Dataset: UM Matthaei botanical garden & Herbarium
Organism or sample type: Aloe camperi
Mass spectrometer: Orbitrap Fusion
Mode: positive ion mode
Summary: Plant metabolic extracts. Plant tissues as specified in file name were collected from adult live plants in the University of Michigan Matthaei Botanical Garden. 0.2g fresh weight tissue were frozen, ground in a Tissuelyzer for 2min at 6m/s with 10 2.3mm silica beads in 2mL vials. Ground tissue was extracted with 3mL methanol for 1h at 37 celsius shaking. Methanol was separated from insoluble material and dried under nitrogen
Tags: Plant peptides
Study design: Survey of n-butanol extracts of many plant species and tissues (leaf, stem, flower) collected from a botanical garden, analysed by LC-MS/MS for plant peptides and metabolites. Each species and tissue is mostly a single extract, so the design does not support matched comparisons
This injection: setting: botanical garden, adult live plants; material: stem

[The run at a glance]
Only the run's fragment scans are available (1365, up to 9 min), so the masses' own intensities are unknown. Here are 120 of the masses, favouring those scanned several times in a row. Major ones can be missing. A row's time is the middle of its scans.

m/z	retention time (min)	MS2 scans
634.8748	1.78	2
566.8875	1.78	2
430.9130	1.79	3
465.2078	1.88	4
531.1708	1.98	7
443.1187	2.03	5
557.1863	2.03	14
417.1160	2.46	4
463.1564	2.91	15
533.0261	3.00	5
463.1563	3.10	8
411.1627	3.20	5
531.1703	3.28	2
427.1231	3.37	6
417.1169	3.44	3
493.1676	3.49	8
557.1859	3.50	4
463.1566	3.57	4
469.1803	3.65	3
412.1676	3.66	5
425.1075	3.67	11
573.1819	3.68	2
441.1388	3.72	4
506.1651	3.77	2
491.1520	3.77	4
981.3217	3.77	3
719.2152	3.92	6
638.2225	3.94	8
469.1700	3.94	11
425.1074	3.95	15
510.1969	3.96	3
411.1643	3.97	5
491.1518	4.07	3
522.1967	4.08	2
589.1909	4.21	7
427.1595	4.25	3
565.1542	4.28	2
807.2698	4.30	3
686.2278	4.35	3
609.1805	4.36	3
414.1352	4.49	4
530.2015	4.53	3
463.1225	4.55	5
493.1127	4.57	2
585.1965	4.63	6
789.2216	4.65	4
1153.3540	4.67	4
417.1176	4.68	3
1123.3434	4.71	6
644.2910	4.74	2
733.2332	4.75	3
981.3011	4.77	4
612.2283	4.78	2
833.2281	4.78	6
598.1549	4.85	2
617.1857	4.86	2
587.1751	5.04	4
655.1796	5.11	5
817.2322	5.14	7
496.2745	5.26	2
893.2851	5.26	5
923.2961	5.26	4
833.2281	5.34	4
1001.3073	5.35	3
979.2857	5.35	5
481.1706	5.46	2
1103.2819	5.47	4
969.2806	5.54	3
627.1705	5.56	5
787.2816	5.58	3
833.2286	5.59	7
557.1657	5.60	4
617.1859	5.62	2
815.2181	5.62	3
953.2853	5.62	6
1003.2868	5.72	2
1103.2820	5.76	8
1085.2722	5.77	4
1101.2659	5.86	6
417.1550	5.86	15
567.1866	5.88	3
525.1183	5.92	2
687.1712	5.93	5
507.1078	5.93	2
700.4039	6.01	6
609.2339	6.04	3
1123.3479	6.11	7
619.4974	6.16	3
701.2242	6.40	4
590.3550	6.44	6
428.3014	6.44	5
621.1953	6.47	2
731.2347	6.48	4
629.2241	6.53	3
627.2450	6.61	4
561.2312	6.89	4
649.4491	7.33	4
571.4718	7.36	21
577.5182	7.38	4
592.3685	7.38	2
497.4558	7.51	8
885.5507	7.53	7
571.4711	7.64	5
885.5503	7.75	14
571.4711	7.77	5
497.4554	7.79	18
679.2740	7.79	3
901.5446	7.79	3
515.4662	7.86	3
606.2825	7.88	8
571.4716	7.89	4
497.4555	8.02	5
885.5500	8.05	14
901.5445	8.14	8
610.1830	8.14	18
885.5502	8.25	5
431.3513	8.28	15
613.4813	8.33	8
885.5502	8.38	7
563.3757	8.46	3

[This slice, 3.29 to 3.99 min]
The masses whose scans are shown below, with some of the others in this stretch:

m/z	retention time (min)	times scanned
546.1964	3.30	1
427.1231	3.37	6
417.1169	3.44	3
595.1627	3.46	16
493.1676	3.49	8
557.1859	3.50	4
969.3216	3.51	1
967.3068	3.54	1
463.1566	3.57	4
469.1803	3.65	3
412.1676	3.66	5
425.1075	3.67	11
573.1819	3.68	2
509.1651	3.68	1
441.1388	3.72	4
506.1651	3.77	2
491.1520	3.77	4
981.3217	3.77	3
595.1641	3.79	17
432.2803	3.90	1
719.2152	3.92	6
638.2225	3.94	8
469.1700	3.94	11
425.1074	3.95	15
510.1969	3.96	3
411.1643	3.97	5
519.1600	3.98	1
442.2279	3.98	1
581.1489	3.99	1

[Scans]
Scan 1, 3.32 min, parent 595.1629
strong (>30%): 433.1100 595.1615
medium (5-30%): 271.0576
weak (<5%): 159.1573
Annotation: Ion formula C25H32NaO15+; adduct and structure open.
Structure candidates for C25H32O15 [M+Na]+, most likely first:
- COc1cc(-c2c(C)cc(OC3OC(CO)C(O)C(O)C3O)cc2OC2OC(CO)C(O)C(O)C2O)oc(=O)c1 0.28
- other 0.72
Assigned peaks:
- m/z 595.1615 C25H32NaO15+ (precursor)
- m/z 433.1100 C19H22NaO10+
- m/z 271.0576 C13H12NaO5+

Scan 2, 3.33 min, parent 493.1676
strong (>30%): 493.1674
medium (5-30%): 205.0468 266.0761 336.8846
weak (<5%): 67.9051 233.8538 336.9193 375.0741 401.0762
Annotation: Likely formula C22H30O11 ([M+Na]+, ion C22H30NaO11+). This scan alone may not settle the call.
Structure candidates for C22H30O11 [M+Na]+, most likely first:
- COc1cc(C(O)C(CO)Oc2c(OC)cc(C(O)C(O)CO)cc2OC)cc(OC)c1O (in silico) 0.16
- other 0.84
Assigned peaks:
- m/z 493.1674 C22H30NaO11+ (precursor)
- m/z 266.0761 C11H15NaO6+•
- m/z 205.0468 C9H10NaO4+

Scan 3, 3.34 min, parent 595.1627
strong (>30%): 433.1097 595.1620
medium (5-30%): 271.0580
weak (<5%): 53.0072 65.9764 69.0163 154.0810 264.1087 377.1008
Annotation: Tentative composition C25H32NaO15+.
Structure candidates for C25H32O15 [M+Na]+, most likely first:
- COc1cc(-c2c(C)cc(OC3OC(CO)C(O)C(O)C3O)cc2OC2OC(CO)C(O)C(O)C2O)oc(=O)c1 0.20
- other 0.80
Assigned peaks:
- m/z 595.1620 C25H32NaO15+ (precursor)
- m/z 433.1097 C19H22NaO10+
- m/z 271.0580 C13H12NaO5+

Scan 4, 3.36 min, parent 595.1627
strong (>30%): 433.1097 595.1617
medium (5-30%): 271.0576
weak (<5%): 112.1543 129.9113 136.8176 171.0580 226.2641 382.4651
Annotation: Tentative composition C25H32NaO15+.
Structure candidates for C25H32O15 [M+Na]+, most likely first:
- COc1cc(-c2c(C)cc(OC3OC(CO)C(O)C(O)C3O)cc2OC2OC(CO)C(O)C(O)C2O)oc(=O)c1 0.20
- other 0.80
Assigned peaks:
- m/z 595.1617 C25H32NaO15+ (precursor)
- m/z 433.1097 C19H22NaO10+
- m/z 271.0576 C13H12NaO5+

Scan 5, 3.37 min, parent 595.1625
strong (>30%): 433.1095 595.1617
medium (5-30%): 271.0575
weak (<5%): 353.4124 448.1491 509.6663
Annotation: Likely formula C25H32O15 ([M+Na]+, ion C25H32NaO15+).
Structure candidates for C25H32O15 [M+Na]+, most likely first:
- COc1cc(-c2c(C)cc(OC3OC(CO)C(O)C(O)C3O)cc2OC2OC(CO)C(O)C(O)C2O)oc(=O)c1 0.28
- other 0.72
Assigned peaks:
- m/z 595.1617 C25H32NaO15+ (precursor)
- m/z 433.1095 C19H22NaO10+
- m/z 271.0575 C13H12NaO5+

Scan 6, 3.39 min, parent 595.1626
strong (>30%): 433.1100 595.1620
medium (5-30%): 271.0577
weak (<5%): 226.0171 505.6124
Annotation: Likely formula C25H32O15 ([M+Na]+, ion C25H32NaO15+).
Structure candidates for C25H32O15 [M+Na]+, most likely first:
- COc1cc(-c2c(C)cc(OC3OC(CO)C(O)C(O)C3O)cc2OC2OC(CO)C(O)C(O)C2O)oc(=O)c1 0.28
- other 0.72
Assigned peaks:
- m/z 595.1620 C25H32NaO15+ (precursor)
- m/z 433.1100 C19H22NaO10+
- m/z 271.0577 C13H12NaO5+

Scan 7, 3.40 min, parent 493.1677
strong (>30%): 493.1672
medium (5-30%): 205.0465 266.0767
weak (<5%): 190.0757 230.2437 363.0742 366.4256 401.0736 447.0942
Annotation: Likely formula C22H30O11 ([M+Na]+, ion C22H30NaO11+). This scan alone may not settle the call.
Structure candidates for C22H30O11 [M+Na]+, most likely first:
- COc1cc(C(O)C(CO)Oc2c(OC)cc(C(O)C(O)CO)cc2OC)cc(OC)c1O (in silico) 0.16
- other 0.84
Assigned peaks:
- m/z 493.1672 C22H30NaO11+ (precursor)
- m/z 266.0767 C11H15NaO6+•
- m/z 205.0465 C9H10NaO4+

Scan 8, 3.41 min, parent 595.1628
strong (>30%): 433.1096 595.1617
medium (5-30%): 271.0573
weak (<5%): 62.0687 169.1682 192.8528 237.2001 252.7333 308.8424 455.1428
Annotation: Tentative composition C25H32NaO15+.
Assigned peaks:
- m/z 595.1617 C25H32NaO15+ (precursor)
- m/z 433.1096 C19H22NaO10+
- m/z 271.0573 C13H12NaO5+

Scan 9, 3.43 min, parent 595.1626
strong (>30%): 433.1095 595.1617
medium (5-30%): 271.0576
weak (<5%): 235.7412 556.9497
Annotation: Likely formula C25H32O15 ([M+Na]+, ion C25H32NaO15+).
Structure candidates for C25H32O15 [M+Na]+, most likely first:
- COc1cc(-c2c(C)cc(OC3OC(CO)C(O)C(O)C3O)cc2OC2OC(CO)C(O)C(O)C2O)oc(=O)c1 0.28
- other 0.72
Assigned peaks:
- m/z 595.1617 C25H32NaO15+ (precursor)
- m/z 433.1095 C19H22NaO10+
- m/z 271.0576 C13H12NaO5+

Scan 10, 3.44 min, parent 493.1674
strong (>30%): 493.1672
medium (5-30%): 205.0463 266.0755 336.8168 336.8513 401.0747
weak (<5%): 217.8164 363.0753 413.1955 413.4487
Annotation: Ion formula C22H30NaO11+; adduct and structure open. This scan alone may not settle the call.

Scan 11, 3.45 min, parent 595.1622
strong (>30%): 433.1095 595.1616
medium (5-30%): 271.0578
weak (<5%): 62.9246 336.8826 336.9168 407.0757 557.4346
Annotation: Likely formula C25H32O15 ([M+Na]+, ion C25H32NaO15+).
Assigned peaks:
- m/z 595.1616 C25H32NaO15+ (precursor)
- m/z 433.1095 C19H22NaO10+
- m/z 271.0578 C13H12NaO5+

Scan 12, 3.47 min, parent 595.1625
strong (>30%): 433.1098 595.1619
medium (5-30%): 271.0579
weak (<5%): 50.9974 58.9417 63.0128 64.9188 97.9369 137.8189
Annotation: Tentative composition C25H32NaO15+.
Structure candidates for C25H32O15 [M+Na]+, most likely first:
- COc1cc(-c2c(C)cc(OC3OC(CO)C(O)C(O)C3O)cc2OC2OC(CO)C(O)C(O)C2O)oc(=O)c1 0.20
- other 0.80
Assigned peaks:
- m/z 595.1619 C25H32NaO15+ (precursor)
- m/z 433.1098 C19H22NaO10+
- m/z 271.0579 C13H12NaO5+

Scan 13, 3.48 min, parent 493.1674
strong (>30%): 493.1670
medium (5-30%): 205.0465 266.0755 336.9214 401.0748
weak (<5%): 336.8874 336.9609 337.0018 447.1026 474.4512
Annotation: Ion formula C22H30NaO11+; adduct and structure open. This scan alone may not settle the call.

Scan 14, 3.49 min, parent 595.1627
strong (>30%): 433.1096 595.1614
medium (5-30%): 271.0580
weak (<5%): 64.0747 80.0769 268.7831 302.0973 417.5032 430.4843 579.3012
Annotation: Tentative composition C25H32NaO15+.
Structure candidates for C25H32O15 [M+Na]+, most likely first:
- COc1cc(-c2c(C)cc(OC3OC(CO)C(O)C(O)C3O)cc2OC2OC(CO)C(O)C(O)C2O)oc(=O)c1 0.20
- other 0.80
Assigned peaks:
- m/z 595.1614 C25H32NaO15+ (precursor)
- m/z 433.1096 C19H22NaO10+
- m/z 271.0580 C13H12NaO5+

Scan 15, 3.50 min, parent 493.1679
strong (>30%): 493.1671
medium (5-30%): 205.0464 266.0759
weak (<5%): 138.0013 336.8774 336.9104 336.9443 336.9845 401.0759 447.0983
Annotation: Likely formula C22H30O11 ([M+Na]+, ion C22H30NaO11+). This scan alone may not settle the call.
Structure candidates for C22H30O11 [M+Na]+, most likely first:
- COc1cc(C(O)C(CO)Oc2c(OC)cc(C(O)C(O)CO)cc2OC)cc(OC)c1O (in silico) 0.16
- other 0.84
Assigned peaks:
- m/z 493.1671 C22H30NaO11+ (precursor)
- m/z 266.0759 C11H15NaO6+•
- m/z 205.0464 C9H10NaO4+

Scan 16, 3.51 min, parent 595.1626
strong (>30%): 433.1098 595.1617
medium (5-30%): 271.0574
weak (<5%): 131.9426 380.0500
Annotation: Likely formula C25H32O15 ([M+Na]+, ion C25H32NaO15+).
Structure candidates for C25H32O15 [M+Na]+, most likely first:
- COc1cc(-c2c(C)cc(OC3OC(CO)C(O)C(O)C3O)cc2OC2OC(CO)C(O)C(O)C2O)oc(=O)c1 0.35
- other 0.65
Assigned peaks:
- m/z 595.1617 C25H32NaO15+ (precursor)
- m/z 433.1098 C19H22NaO10+
- m/z 271.0574 C13H12NaO5+

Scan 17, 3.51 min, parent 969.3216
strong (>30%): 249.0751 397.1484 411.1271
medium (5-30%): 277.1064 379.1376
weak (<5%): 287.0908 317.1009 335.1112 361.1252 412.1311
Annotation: Likely formula C22H28O12 ([2M+H]+, ion C44H57O24+). This ion alone may not settle the call.
Assigned peaks:
- m/z 411.1271 C19H23O10+
- m/z 397.1484 C19H25O9+
- m/z 379.1376 C19H23O8+
- m/z 335.1112 C17H19O7+
- m/z 277.1064 C15H17O5+
- m/z 249.0751 C13H13O5+

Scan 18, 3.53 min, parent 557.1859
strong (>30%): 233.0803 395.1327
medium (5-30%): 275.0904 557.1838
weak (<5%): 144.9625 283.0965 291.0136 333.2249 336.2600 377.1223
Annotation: Likely formula C25H32O14 ([M+H]+, ion C25H33O14+).
Assigned peaks:
- m/z 557.1838 C25H33O14+ (precursor)
- m/z 395.1327 C19H23O9+
- m/z 377.1223 C19H21O8+
- m/z 275.0904 C15H15O5+
- m/z 233.0803 C13H13O4+

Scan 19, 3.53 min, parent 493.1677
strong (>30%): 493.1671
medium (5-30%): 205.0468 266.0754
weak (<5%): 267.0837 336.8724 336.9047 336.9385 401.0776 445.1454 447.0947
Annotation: Likely formula C22H30O11 ([M+Na]+, ion C22H30NaO11+).
Structure candidates for C22H30O11 [M+Na]+, most likely first:
- COc1cc(C(O)C(CO)Oc2c(OC)cc(C(O)C(O)CO)cc2OC)cc(OC)c1O (in silico) 0.18
- other 0.82
Assigned peaks:
- m/z 493.1671 C22H30NaO11+ (precursor)
- m/z 445.1454 C21H26NaO9+ (CH4O2 lost)
- m/z 267.0837 C11H16NaO6+
- m/z 266.0754 C11H15NaO6+•
- m/z 205.0468 C9H10NaO4+

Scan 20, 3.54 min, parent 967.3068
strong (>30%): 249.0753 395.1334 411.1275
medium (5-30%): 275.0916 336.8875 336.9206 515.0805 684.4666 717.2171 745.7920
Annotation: Tentative composition C42H56NaO24+. This ion alone may not settle the call.
Assigned peaks:
- m/z 275.0916 C15H15O5+
- m/z 249.0753 C13H13O5+

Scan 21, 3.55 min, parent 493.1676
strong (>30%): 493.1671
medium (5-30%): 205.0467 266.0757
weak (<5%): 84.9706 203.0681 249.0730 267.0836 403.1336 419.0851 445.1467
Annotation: Likely formula C22H30O11 ([M+Na]+, ion C22H30NaO11+).
Structure candidates for C22H30O11 [M+Na]+, most likely first:
- COc1cc(C(O)C(CO)Oc2c(OC)cc(C(O)C(O)CO)cc2OC)cc(OC)c1O (in silico) 0.18
- other 0.82
Assigned peaks:
- m/z 493.1671 C22H30NaO11+ (precursor)
- m/z 445.1467 C21H26NaO9+ (CH4O2 lost)
- m/z 267.0836 C11H16NaO6+
- m/z 266.0757 C11H15NaO6+•
- m/z 249.0730 C11H14NaO5+
- m/z 205.0467 C9H10NaO4+

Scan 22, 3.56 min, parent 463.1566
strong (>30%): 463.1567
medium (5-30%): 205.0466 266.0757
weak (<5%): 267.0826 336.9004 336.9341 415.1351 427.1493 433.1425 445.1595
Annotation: [M+Na]+ of C21H28O10; best candidate, uncertain: COc1cc(C(O)C(CO)Oc2c(OC)cc(C(O)C(O)CO)cc2OC)ccc1O.
Structure candidates for C21H28O10 [M+Na]+, most likely first:
- COc1cc(C(O)C(CO)Oc2c(OC)cc(C(O)C(O)CO)cc2OC)ccc1O 0.59
- other 0.41
Assigned peaks:
- m/z 463.1567 C21H28NaO10+ (precursor)
- m/z 415.1351 C20H24NaO8+ (CH4O2 lost)
- m/z 266.0757 C11H15NaO6+•
- m/z 205.0466 C9H10NaO4+

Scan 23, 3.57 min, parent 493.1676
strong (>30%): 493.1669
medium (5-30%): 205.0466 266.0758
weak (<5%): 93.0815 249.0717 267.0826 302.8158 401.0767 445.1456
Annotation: Likely formula C22H30O11 ([M+Na]+, ion C22H30NaO11+).
Structure candidates for C22H30O11 [M+Na]+, most likely first:
- COc1cc(C(O)C(CO)Oc2c(OC)cc(C(O)C(O)CO)cc2OC)cc(OC)c1O (in silico) 0.18
- other 0.82
Assigned peaks:
- m/z 493.1669 C22H30NaO11+ (precursor)
- m/z 445.1456 C21H26NaO9+ (CH4O2 lost)
- m/z 266.0758 C11H15NaO6+•
- m/z 205.0466 C9H10NaO4+

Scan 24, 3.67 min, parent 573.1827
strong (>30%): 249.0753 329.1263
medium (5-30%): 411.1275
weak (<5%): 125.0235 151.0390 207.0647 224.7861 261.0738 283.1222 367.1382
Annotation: Likely formula C25H32O15 ([M+H]+, ion C25H33O15+).
Structure candidates for C25H32O15 [M+H]+, most likely first:
- COc1cc(-c2c(C)cc(OC3OC(CO)C(O)C(O)C3O)cc2OC2OC(CO)C(O)C(O)C2O)oc(=O)c1 0.13
- other 0.87
Assigned peaks:
- m/z 411.1275 C19H23O10+
- m/z 249.0753 C13H13O5+
- m/z 207.0647 C11H11O4+

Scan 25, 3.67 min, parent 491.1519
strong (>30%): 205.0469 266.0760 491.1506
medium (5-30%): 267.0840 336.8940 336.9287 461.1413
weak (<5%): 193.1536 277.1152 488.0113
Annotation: Likely formula C22H28O11 ([M+Na]+, ion C22H28NaO11+).
Structure candidates for C22H28O11 [M+Na]+, most likely first:
- COc1cc(C(=O)C(CO)Oc2c(OC)cc(C(O)C(O)CO)cc2OC)cc(OC)c1O (in silico) 0.19
- other 0.81
Assigned peaks:
- m/z 491.1506 C22H28NaO11+ (precursor)
- m/z 461.1413 C21H26NaO10+ (CH2O lost)
- m/z 267.0840 C11H16NaO6+
- m/z 266.0760 C11H15NaO6+•
- m/z 205.0469 C9H10NaO4+

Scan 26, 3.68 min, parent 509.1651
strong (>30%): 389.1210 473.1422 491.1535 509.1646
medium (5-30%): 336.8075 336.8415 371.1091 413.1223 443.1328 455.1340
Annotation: Mass differences fit H2O to 491.1535, 3 H2O to 455.1340. Tentative formulas, best first: C23H24F3N4O6+ 0.12. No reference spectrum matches.

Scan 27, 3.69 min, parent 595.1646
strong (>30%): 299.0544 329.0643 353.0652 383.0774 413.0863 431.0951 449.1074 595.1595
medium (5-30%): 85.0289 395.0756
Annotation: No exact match. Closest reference: isovitexin 2''-O-rhamnoside, CC1OC(OC2C(c3c(O)cc4oc(-c5ccc(O)cc5)cc(=O)c4c3O)OC(CO)C(O)C2O)C(O)C(O)C1O ([M+H]+ 579.1708), shifted by +15.9949 (+O). Formula C27H30O15, [M+H]+. The link is tentative.
Assigned peaks:
- m/z 595.1595 C27H31O15+ (precursor)
- m/z 449.1074 C21H21O11+
- m/z 413.0863 C21H17O9+
- m/z 383.0774 C20H15O8+
- m/z 353.0652 C19H13O7+
- m/z 329.0643 C17H13O7+
- m/z 299.0544 C16H11O6+
- m/z 85.0289 C4H5O2+

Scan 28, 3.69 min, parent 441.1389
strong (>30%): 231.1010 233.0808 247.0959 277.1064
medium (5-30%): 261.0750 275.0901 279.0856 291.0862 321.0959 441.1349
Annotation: Likely formula C20H24O11 ([M+H]+, ion C20H25O11+).
Assigned peaks:
- m/z 441.1349 C20H25O11+ (precursor)
- m/z 321.0959 C16H17O7+
- m/z 291.0862 C15H15O6+
- m/z 279.0856 C14H15O6+
- m/z 277.1064 C15H17O5+
- m/z 261.0750 C14H13O5+
- m/z 247.0959 C14H15O4+
- m/z 233.0808 C13H13O4+
- m/z 231.1010 C14H15O3+

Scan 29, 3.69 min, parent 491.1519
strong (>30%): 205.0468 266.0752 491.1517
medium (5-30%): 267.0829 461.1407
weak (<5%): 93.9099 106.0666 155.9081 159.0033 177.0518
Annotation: Likely formula C22H28O11 ([M+Na]+, ion C22H28NaO11+).
Structure candidates for C22H28O11 [M+Na]+, most likely first:
- COc1cc(C(=O)C(CO)Oc2c(OC)cc(C(O)C(O)CO)cc2OC)cc(OC)c1O (in silico) 0.19
- other 0.81
Assigned peaks:
- m/z 491.1517 C22H28NaO11+ (precursor)
- m/z 461.1407 C21H26NaO10+ (CH2O lost)
- m/z 267.0829 C11H16NaO6+
- m/z 266.0752 C11H15NaO6+•
- m/z 205.0468 C9H10NaO4+

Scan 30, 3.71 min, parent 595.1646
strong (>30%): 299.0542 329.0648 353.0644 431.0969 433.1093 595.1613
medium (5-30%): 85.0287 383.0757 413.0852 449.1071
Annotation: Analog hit: isovitexin 2''-O-rhamnoside | CC1OC(OC2C(c3c(O)cc4oc(-c5ccc(O)cc5)cc(=O)c4c3O)OC(CO)C(O)C2O)C(O)C(O)C1O | [M+H]+ | delta +15.9949 | +O. Likely C27H30O15, observed as [M+H]+. The scaffold is a hypothesis.
Assigned peaks:
- m/z 595.1613 C27H31O15+ (precursor)
- m/z 449.1071 C21H21O11+
- m/z 431.0969 C21H19O10+
- m/z 413.0852 C21H17O9+
- m/z 383.0757 C20H15O8+
- m/z 353.0644 C19H13O7+
- m/z 329.0648 C17H13O7+
- m/z 299.0542 C16H11O6+
- m/z 85.0287 C4H5O2+

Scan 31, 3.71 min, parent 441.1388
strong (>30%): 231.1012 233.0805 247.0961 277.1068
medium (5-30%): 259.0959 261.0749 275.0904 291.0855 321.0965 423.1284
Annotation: Likely formula C20H24O11 ([M+H]+, ion C20H25O11+).
Assigned peaks:
- m/z 423.1284 C20H23O10+ (H2O lost)
- m/z 321.0965 C16H17O7+
- m/z 291.0855 C15H15O6+
- m/z 277.1068 C15H17O5+
- m/z 275.0904 C15H15O5+
- m/z 261.0749 C14H13O5+
- m/z 259.0959 C15H15O4+
- m/z 247.0961 C14H15O4+
- m/z 233.0805 C13H13O4+
- m/z 231.1012 C14H15O3+

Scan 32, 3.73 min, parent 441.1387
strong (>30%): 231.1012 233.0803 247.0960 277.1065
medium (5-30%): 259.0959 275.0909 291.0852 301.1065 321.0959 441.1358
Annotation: Likely formula C20H24O11 ([M+H]+, ion C20H25O11+).
Assigned peaks:
- m/z 441.1358 C20H25O11+ (precursor)
- m/z 321.0959 C16H17O7+
- m/z 301.1065 C17H17O5+
- m/z 291.0852 C15H15O6+
- m/z 277.1065 C15H17O5+
- m/z 275.0909 C15H15O5+
- m/z 259.0959 C15H15O4+
- m/z 247.0960 C14H15O4+
- m/z 233.0803 C13H13O4+
- m/z 231.1012 C14H15O3+

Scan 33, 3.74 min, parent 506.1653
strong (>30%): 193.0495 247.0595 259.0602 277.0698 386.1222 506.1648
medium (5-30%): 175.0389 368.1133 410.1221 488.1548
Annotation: Ion formula C24H28NO11+; adduct and structure open.
Assigned peaks:
- m/z 506.1648 C24H28NO11+ (precursor)
- m/z 488.1548 C24H26NO10+ (H2O lost)
- m/z 410.1221 C22H20NO7+
- m/z 386.1222 C20H20NO7+
- m/z 368.1133 C20H18NO6+
- m/z 277.0698 C14H13O6+
- m/z 259.0602 C14H11O5+
- m/z 247.0595 C13H11O5+
- m/z 193.0495 C10H9O4+
- m/z 175.0389 C10H7O3+

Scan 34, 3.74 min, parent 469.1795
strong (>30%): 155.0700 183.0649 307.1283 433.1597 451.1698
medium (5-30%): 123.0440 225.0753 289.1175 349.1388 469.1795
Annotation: Mass differences fit H2O to 451.1698, 2 H2O to 433.1597, C6H10O5 to 307.1283, C6H12O6 to 289.1175. Tentative formulas, best first: C25H29N2O5S+ 0.43; C21H29N2O10+ 0.20; C19H30N2NaO10+ 0.09. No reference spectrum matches.

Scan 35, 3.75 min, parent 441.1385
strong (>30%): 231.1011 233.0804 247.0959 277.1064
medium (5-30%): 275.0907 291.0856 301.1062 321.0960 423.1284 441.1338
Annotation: Likely formula C20H24O11 ([M+H]+, ion C20H25O11+).
Assigned peaks:
- m/z 423.1284 C20H23O10+ (H2O lost)
- m/z 321.0960 C16H17O7+
- m/z 301.1062 C17H17O5+
- m/z 291.0856 C15H15O6+
- m/z 277.1064 C15H17O5+
- m/z 275.0907 C15H15O5+
- m/z 247.0959 C14H15O4+
- m/z 233.0804 C13H13O4+
- m/z 231.1011 C14H15O3+

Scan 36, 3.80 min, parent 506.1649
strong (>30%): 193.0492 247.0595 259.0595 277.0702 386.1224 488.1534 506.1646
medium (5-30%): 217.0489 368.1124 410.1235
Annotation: Likely formula C24H27NO11 ([M+H]+, ion C24H28NO11+).
Assigned peaks:
- m/z 506.1646 C24H28NO11+ (precursor)
- m/z 488.1534 C24H26NO10+ (H2O lost)
- m/z 410.1235 C22H20NO7+
- m/z 386.1224 C20H20NO7+
- m/z 368.1124 C20H18NO6+
- m/z 277.0702 C14H13O6+
- m/z 259.0595 C14H11O5+
- m/z 247.0595 C13H11O5+
- m/z 217.0489 C12H9O4+
- m/z 193.0492 C10H9O4+

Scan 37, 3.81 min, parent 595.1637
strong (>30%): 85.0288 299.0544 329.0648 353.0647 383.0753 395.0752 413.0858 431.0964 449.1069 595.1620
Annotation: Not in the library, but it fragments like isovitexin 2''-O-rhamnoside (CC1OC(OC2C(c3c(O)cc4oc(-c5ccc(O)cc5)cc(=O)c4c3O)OC(CO)C(O)C2O)C(O)C(O)C1O) offset by +15.9949 = +O. Ion C27H31O15+, neutral C27H30O15. Likely change: an extra oxygen (hydroxylated or oxidized form). Treat the relationship as a lead only.
Assigned peaks:
- m/z 595.1620 C27H31O15+ (precursor)
- m/z 449.1069 C21H21O11+
- m/z 431.0964 C21H19O10+
- m/z 413.0858 C21H17O9+
- m/z 383.0753 C20H15O8+
- m/z 353.0647 C19H13O7+
- m/z 329.0648 C17H13O7+
- m/z 299.0544 C16H11O6+
- m/z 85.0288 C4H5O2+

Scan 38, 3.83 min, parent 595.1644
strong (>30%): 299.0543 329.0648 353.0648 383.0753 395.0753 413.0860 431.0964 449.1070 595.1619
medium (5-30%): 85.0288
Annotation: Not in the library, but it fragments like isovitexin 2''-O-rhamnoside (CC1OC(OC2C(c3c(O)cc4oc(-c5ccc(O)cc5)cc(=O)c4c3O)OC(CO)C(O)C2O)C(O)C(O)C1O) offset by +15.9949 = +O. Ion C27H31O15+, neutral C27H30O15. Most simply an extra oxygen (hydroxylated or oxidized form), position undetermined. The formula is firmer than the structure.
Assigned peaks:
- m/z 595.1619 C27H31O15+ (precursor)
- m/z 449.1070 C21H21O11+
- m/z 431.0964 C21H19O10+
- m/z 413.0860 C21H17O9+
- m/z 383.0753 C20H15O8+
- m/z 353.0648 C19H13O7+
- m/z 329.0648 C17H13O7+
- m/z 299.0543 C16H11O6+
- m/z 85.0288 C4H5O2+

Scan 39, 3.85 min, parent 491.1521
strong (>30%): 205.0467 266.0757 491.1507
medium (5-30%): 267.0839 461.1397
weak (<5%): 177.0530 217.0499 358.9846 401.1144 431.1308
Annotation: Likely formula C22H28O11 ([M+Na]+, ion C22H28NaO11+).
Structure candidates for C22H28O11 [M+Na]+, most likely first:
- COc1cc(C(=O)C(CO)Oc2c(OC)cc(C(O)C(O)CO)cc2OC)cc(OC)c1O (in silico) 0.19
- other 0.81
Assigned peaks:
- m/z 491.1507 C22H28NaO11+ (precursor)
- m/z 267.0839 C11H16NaO6+
- m/z 266.0757 C11H15NaO6+•
- m/z 205.0467 C9H10NaO4+

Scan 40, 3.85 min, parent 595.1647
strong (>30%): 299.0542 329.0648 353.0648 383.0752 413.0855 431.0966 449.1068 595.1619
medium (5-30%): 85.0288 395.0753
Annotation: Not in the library, but it fragments like isovitexin 2''-O-rhamnoside (CC1OC(OC2C(c3c(O)cc4oc(-c5ccc(O)cc5)cc(=O)c4c3O)OC(CO)C(O)C2O)C(O)C(O)C1O) offset by +15.9949 = +O. Ion C27H31O15+, neutral C27H30O15. Likely change: an extra oxygen (hydroxylated or oxidized form). The scaffold is a hypothesis.
Assigned peaks:
- m/z 595.1619 C27H31O15+ (precursor)
- m/z 449.1068 C21H21O11+
- m/z 431.0966 C21H19O10+
- m/z 413.0855 C21H17O9+
- m/z 383.0752 C20H15O8+
- m/z 353.0648 C19H13O7+
- m/z 329.0648 C17H13O7+
- m/z 299.0542 C16H11O6+
- m/z 85.0288 C4H5O2+

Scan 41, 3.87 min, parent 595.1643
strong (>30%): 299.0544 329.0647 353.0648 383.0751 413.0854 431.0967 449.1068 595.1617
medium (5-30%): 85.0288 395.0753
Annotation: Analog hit: isovitexin 2''-O-rhamnoside | CC1OC(OC2C(c3c(O)cc4oc(-c5ccc(O)cc5)cc(=O)c4c3O)OC(CO)C(O)C2O)C(O)C(O)C1O | [M+H]+ | delta +15.9949 | +O. Ion C27H31O15+, neutral C27H30O15. Suggests an extra oxygen (hydroxylated or oxidized form). Treat the relationship as a lead only.
Assigned peaks:
- m/z 595.1617 C27H31O15+ (precursor)
- m/z 449.1068 C21H21O11+
- m/z 431.0967 C21H19O10+
- m/z 413.0854 C21H17O9+
- m/z 383.0751 C20H15O8+
- m/z 353.0648 C19H13O7+
- m/z 329.0647 C17H13O7+
- m/z 299.0544 C16H11O6+
- m/z 85.0288 C4H5O2+

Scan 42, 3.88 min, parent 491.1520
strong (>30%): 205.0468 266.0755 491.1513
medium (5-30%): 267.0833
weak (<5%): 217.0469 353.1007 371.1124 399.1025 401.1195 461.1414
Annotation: Likely formula C22H28O11 ([M+Na]+, ion C22H28NaO11+).
Structure candidates for C22H28O11 [M+Na]+, most likely first:
- COc1cc(C(=O)C(CO)Oc2c(OC)cc(C(O)C(O)CO)cc2OC)cc(OC)c1O (in silico) 0.19
- other 0.81
Assigned peaks:
- m/z 491.1513 C22H28NaO11+ (precursor)
- m/z 267.0833 C11H16NaO6+
- m/z 266.0755 C11H15NaO6+•
- m/z 205.0468 C9H10NaO4+

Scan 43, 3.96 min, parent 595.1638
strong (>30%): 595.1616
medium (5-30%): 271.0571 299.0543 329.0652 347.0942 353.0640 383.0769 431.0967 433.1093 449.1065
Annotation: Tentative composition C25H32NaO15+.
Assigned peaks:
- m/z 595.1616 C25H32NaO15+ (precursor)
- m/z 449.1065 C19H22NaO11+
- m/z 433.1093 C19H22NaO10+
- m/z 431.0967 C19H20NaO10+
- m/z 353.0640 C17H14NaO7+
- m/z 347.0942 C12H20NaO10+
- m/z 271.0571 C13H12NaO5+

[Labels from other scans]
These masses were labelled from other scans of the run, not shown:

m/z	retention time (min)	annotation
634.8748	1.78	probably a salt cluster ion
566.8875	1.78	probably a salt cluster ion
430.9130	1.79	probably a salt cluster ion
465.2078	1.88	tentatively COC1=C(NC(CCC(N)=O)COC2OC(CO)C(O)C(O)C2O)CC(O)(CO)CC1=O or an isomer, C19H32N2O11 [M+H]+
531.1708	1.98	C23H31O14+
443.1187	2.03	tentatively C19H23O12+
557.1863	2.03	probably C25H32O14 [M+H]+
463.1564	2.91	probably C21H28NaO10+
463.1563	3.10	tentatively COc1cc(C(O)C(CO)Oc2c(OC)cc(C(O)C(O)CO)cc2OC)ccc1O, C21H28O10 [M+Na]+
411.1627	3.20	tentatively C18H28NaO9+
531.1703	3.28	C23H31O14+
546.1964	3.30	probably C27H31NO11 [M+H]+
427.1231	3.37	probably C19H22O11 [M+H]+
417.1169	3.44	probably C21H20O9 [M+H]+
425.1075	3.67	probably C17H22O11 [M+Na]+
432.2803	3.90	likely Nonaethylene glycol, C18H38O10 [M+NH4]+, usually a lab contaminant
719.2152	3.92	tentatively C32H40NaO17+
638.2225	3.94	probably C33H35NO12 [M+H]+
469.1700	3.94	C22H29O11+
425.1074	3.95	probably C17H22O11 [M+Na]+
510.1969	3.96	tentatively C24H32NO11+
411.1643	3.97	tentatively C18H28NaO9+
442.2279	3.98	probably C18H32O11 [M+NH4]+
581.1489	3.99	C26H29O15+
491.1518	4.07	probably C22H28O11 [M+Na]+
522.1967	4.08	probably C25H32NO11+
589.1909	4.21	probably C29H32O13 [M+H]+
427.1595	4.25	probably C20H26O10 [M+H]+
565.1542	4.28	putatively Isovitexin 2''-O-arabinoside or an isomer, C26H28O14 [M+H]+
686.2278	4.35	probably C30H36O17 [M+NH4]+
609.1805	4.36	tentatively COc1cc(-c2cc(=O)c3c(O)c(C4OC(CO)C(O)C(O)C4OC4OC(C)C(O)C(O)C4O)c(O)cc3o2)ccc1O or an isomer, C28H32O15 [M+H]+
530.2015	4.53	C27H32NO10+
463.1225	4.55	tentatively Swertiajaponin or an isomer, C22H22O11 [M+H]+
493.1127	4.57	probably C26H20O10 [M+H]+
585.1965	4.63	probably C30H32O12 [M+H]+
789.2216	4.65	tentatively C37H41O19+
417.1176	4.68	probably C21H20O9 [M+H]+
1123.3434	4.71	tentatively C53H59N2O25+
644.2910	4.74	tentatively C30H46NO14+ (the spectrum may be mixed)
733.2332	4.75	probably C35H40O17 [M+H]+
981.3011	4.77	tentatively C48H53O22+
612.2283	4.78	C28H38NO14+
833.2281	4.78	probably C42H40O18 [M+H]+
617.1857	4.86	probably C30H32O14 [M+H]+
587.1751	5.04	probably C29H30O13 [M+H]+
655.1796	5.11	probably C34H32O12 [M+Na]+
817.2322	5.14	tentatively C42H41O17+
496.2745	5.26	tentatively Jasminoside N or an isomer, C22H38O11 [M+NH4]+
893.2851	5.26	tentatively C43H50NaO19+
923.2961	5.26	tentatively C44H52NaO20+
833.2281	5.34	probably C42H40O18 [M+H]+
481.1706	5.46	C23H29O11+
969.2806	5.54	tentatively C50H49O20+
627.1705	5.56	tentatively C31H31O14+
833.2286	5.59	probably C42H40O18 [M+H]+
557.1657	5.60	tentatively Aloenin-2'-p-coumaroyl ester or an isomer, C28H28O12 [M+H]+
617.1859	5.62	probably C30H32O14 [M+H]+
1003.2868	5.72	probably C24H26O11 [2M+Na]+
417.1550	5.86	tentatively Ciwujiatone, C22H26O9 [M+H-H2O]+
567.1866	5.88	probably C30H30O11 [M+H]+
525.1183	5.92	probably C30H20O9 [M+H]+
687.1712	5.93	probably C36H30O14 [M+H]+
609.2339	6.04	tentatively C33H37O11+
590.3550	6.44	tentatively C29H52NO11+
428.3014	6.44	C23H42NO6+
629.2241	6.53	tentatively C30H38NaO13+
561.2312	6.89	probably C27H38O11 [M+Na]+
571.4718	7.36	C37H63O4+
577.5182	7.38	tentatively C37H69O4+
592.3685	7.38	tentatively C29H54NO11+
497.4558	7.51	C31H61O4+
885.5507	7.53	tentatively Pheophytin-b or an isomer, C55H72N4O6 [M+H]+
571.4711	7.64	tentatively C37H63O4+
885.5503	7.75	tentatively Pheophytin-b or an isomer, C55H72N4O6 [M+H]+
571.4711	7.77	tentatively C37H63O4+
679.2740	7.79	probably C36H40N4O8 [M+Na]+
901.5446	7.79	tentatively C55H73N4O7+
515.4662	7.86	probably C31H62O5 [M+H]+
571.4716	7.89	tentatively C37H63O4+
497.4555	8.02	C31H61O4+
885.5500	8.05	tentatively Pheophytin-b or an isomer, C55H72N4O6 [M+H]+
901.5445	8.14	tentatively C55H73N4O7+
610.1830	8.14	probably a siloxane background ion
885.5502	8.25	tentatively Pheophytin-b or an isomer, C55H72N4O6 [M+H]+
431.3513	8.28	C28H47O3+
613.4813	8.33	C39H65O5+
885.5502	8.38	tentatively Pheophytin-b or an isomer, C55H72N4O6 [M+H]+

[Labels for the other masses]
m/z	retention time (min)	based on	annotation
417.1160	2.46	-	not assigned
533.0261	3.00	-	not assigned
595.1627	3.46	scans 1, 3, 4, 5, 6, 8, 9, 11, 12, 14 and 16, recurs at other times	probably C25H32O15 [M+Na]+ (perhaps background, or a peak's tail)
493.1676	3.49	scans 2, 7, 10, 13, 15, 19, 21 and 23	probably C22H30O11 [M+Na]+
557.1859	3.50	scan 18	probably C25H32O14 [M+H]+
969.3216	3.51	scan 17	probably C22H28O12 [2M+H]+
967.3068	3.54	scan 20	tentatively C42H56NaO24+
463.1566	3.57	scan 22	tentatively COc1cc(C(O)C(CO)Oc2c(OC)cc(C(O)C(O)CO)cc2OC)ccc1O, C21H28O10 [M+Na]+
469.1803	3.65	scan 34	not assigned
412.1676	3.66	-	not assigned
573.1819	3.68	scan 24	probably C25H32O15 [M+H]+
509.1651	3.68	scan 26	not assigned
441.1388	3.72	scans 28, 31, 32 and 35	probably C20H24O11 [M+H]+
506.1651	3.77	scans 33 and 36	probably C24H27NO11 [M+H]+
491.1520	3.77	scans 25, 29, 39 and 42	probably C22H28O11 [M+Na]+
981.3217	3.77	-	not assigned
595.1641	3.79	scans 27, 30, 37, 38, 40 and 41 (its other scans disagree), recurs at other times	probably C27H30O15 [M+H]+ (perhaps background, or a peak's tail)
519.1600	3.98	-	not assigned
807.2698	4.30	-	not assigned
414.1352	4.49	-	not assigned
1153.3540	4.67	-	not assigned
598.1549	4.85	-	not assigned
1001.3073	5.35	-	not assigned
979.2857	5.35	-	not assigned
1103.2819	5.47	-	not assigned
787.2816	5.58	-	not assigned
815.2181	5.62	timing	probably [M+H-H2O]+ of the molecule that gives 833.2286 (C42H40O18)
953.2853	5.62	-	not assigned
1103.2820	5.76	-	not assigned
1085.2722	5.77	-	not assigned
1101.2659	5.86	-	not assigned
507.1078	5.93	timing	probably [M+H-H2O]+ of the molecule that gives 525.1183 (C30H20O9)
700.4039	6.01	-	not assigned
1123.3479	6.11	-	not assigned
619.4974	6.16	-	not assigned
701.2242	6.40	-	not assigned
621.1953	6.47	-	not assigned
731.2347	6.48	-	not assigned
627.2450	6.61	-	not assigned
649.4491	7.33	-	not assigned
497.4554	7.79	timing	probably [M+H-H2O]+ of the molecule that gives 515.4662 (C31H62O5)
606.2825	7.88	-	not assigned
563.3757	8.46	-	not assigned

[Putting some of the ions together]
- At 5.59 min, 2 masses probably come from one molecule, C42H40O18: 833.2286 [M+H]+ and 815.2181 [M+H-H2O]+.
- At 5.92 min, 2 masses probably come from one molecule, C30H20O9: 525.1183 [M+H]+ and 507.1078 [M+H-H2O]+.
- At 7.86 min, 2 masses probably come from one molecule, C31H62O5: 515.4662 [M+H]+ and 497.4554 [M+H-H2O]+.